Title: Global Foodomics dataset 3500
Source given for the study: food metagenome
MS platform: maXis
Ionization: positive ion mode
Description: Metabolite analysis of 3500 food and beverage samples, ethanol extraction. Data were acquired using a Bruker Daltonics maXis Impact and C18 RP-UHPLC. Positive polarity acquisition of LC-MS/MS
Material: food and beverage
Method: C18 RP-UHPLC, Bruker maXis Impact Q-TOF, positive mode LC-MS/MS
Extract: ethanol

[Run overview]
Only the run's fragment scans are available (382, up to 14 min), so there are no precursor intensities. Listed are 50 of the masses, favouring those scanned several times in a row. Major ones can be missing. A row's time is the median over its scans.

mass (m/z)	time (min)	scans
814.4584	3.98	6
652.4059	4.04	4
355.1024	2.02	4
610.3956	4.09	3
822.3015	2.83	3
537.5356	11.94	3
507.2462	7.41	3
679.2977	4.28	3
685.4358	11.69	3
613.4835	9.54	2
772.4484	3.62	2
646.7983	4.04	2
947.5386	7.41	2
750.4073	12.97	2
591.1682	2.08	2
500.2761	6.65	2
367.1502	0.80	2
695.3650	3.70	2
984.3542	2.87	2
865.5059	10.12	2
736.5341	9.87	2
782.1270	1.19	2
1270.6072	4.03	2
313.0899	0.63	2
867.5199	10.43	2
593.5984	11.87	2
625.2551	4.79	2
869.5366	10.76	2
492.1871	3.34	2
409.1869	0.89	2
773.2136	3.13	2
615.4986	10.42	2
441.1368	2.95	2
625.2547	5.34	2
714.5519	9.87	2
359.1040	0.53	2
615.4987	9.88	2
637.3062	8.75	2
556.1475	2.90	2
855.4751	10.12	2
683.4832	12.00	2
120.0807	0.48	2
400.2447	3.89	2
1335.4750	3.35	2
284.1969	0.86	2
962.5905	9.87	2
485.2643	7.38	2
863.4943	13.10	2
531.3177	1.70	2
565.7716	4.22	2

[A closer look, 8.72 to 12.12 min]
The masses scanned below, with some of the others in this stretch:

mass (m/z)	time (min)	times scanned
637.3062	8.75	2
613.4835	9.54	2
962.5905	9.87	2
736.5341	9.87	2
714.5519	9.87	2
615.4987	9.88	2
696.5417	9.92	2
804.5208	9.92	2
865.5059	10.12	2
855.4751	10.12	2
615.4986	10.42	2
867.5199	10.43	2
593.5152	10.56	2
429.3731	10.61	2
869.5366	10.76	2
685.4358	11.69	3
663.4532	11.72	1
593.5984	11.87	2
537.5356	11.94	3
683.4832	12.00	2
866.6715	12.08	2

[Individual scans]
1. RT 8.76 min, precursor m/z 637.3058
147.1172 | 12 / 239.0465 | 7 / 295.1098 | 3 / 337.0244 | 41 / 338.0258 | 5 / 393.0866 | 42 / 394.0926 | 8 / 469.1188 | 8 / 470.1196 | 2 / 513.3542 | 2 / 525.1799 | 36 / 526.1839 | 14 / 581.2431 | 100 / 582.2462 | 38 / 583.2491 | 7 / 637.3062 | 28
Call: Best ion formula, uncertain: C33H51O8P2+. (p = 0.58).
Annotated peaks: m/z 147.1172 C11H15+; m/z 239.0465 C11H12O4P+; m/z 337.0244 C11H15O8P2+; m/z 393.0866 C15H23O8P2+; m/z 469.1188 C21H27O8P2+ (C12H24 lost); m/z 525.1799 C25H35O8P2+ (C8H16 lost); m/z 581.2431 C29H43O8P2+ (C4H8 lost); m/z 637.3062 C33H51O8P2+ (precursor)
Chance of each structure for C33H50O8P2 [M+H]+: CC(C)(C)c1ccc(OP2(=O)OCC3(CO2)COP(=O)(Oc2ccc(C(C)(C)C)cc2C(C)(C)C)OC3)c(C(C)(C)C)c1 47%; something else 53%

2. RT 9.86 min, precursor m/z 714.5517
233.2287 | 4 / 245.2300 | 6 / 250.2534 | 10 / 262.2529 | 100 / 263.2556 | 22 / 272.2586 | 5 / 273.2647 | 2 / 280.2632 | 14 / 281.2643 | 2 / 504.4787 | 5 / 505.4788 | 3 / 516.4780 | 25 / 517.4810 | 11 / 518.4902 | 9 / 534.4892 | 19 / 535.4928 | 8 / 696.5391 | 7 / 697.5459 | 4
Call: A weak lead: HexCer 34:2;O3, C40H75NO9, [M+H]+. (p = 0.53).
Annotated peaks: m/z 250.2534 C17H32N+; m/z 262.2529 C18H32N+; m/z 272.2586 C16H34NO2+; m/z 280.2632 C18H34NO+; m/z 504.4787 C33H62NO2+; m/z 516.4780 C34H62NO2+ (C6H14O7 lost); m/z 534.4892 C34H64NO3+ (C6H12O6 lost); m/z 696.5391 C40H74NO8+ (H2O lost)

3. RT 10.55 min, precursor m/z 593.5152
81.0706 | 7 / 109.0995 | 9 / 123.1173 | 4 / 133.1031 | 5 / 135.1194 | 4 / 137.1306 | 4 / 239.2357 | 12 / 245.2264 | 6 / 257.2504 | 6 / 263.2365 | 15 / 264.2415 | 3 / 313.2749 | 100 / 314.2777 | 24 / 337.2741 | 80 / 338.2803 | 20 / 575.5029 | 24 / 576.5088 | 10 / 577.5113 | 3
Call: Best ion formula, uncertain: C37H69O5+.
Annotated peaks: m/z 81.0706 C6H9+; m/z 123.1173 C9H15+; m/z 245.2264 C18H29+; m/z 263.2365 C18H31O+; m/z 313.2749 C19H37O3+; m/z 337.2741 C21H37O3+; m/z 575.5029 C37H67O4+ (H2O lost)

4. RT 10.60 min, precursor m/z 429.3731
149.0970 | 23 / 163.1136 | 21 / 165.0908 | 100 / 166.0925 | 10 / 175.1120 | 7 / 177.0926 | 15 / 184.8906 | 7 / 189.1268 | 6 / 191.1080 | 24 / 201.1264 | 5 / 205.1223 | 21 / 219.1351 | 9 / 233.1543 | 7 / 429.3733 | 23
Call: The ion is C29H49O2+. (p = 0.94). Class: Prenol lipids. This scan alone may not settle the call.
Annotated peaks: m/z 149.0970 C10H13O+; m/z 165.0908 C10H13O2+; m/z 175.1120 C12H15O+; m/z 189.1268 C13H17O+; m/z 205.1223 C13H17O2+; m/z 233.1543 C15H21O2+ (C14H28 lost); m/z 429.3733 C29H49O2+ (precursor)

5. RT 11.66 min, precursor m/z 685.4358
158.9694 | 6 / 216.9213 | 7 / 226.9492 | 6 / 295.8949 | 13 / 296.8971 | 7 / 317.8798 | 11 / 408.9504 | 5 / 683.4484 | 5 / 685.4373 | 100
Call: The ion is C42H63NaO4P+. Another ion of the same compound would help confirm this.

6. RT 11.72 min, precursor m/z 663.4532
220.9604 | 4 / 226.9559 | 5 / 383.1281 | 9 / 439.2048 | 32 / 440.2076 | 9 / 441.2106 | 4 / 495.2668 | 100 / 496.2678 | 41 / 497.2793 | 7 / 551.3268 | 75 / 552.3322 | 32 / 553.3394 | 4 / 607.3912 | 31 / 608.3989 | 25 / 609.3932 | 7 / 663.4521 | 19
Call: Tris(2,4-di-tert-butylphenyl)phosphate, C42H63O4P, [M+H]+, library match (level 2). SMILES CC(C)(C)c1ccc(OP(=O)(Oc2ccc(C(C)(C)C)cc2C(C)(C)C)Oc2ccc(C(C)(C)C)cc2C(C)(C)C)c(C(C)(C)C)c1.
Annotated peaks: m/z 439.2048 C26H32O4P+; m/z 495.2668 C30H40O4P+ (C12H24 lost); m/z 551.3268 C34H48O4P+ (C8H16 lost); m/z 607.3912 C38H56O4P+ (C4H8 lost); m/z 608.3989 C38H57O4P+•; m/z 663.4521 C42H64O4P+ (precursor)

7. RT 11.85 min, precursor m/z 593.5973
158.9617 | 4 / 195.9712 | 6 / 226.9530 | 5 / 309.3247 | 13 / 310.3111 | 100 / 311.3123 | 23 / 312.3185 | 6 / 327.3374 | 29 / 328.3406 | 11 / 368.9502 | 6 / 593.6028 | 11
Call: Tentatively CCCCCCCCCCCCCCCCCC(=O)NCCNC(=O)CCCCCCCCCCCCCCCCC or a related isomer (C38H76N2O2, [M+H]+). This scan alone may not settle the call. (p = 0.68).
Annotated peaks: m/z 310.3111 C20H40NO+; m/z 327.3374 C20H43N2O+; m/z 593.6028 C38H77N2O2+ (precursor)

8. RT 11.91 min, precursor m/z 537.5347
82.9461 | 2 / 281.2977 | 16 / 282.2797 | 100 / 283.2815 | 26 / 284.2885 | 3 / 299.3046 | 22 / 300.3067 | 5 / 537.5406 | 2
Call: Tentatively N-[2-(hexadecanoylamino)ethyl]hexadecanamide, CCCCCCCCCCCCCCCC(=O)NCCNC(=O)CCCCCCCCCCCCCCC or a related isomer (C34H68N2O2, [M+H]+). (p = 0.68).
Annotated peaks: m/z 282.2797 C18H36NO+; m/z 299.3046 C18H39N2O+; m/z 537.5406 C34H69N2O2+ (precursor)

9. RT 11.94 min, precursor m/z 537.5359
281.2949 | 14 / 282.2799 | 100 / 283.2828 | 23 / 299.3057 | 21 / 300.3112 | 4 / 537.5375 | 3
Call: Tentatively N-[2-(hexadecanoylamino)ethyl]hexadecanamide, CCCCCCCCCCCCCCCC(=O)NCCNC(=O)CCCCCCCCCCCCCCC or a related isomer (C34H68N2O2, [M+H]+). (p = 0.68).
Annotated peaks: m/z 281.2949 C18H37N2+; m/z 282.2799 C18H36NO+; m/z 299.3057 C18H39N2O+; m/z 537.5375 C34H69N2O2+ (precursor)

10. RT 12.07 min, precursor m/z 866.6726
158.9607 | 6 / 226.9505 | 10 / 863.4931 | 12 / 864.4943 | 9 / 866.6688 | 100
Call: Best ion formula, uncertain: C48H93NNaO10+. Another ion of the same compound would help confirm this.

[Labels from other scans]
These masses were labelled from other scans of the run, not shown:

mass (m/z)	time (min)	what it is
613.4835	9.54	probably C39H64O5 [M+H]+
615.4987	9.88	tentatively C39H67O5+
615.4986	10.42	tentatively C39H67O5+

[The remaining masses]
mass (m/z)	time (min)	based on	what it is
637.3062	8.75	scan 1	tentatively C33H51O8P2+
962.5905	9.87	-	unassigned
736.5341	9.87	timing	probably [M+Na]+ of the molecule that gives 714.5519 (tentatively HexCer 34:2;O3)
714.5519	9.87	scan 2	tentatively HexCer 34:2;O3, C40H75NO9 [M+H]+
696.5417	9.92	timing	probably [M+H-H2O]+ of the molecule that gives 714.5519 (tentatively HexCer 34:2;O3)
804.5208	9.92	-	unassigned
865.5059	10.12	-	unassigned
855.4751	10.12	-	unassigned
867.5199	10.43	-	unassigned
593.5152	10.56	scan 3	tentatively C37H69O5+
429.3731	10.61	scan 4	probably C29H49O2+
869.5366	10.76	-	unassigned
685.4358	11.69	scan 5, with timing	probably [M+Na]+ of the molecule that gives 663.4532 (putatively Tris(2,4-di-tert-butylphenyl)phosphate), usually a lab contaminant
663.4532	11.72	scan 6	putatively Tris(2,4-di-tert-butylphenyl)phosphate, C42H63O4P [M+H]+, usually a lab contaminant
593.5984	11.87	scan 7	tentatively CCCCCCCCCCCCCCCCCC(=O)NCCNC(=O)CCCCCCCCCCCCCCCCC or an isomer, C38H76N2O2 [M+H]+, usually a lab contaminant
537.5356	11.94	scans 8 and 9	tentatively N-[2-(hexadecanoylamino)ethyl]hexadecanamide or an isomer, C34H68N2O2 [M+H]+, usually a lab contaminant
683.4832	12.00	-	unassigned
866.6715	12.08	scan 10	tentatively C48H93NNaO10+

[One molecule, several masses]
- At 9.87 min, 3 masses probably come from one molecule, tentatively HexCer 34:2;O3 (C40H75NO9): 714.5519 [M+H]+, 736.5341 [M+Na]+ and 696.5417 [M+H-H2O]+.
- At 11.72 min, 2 masses probably come from one molecule, putatively Tris(2,4-di-tert-butylphenyl)phosphate (C42H63O4P), usually a lab contaminant: 663.4532 [M+H]+ and 685.4358 [M+Na]+.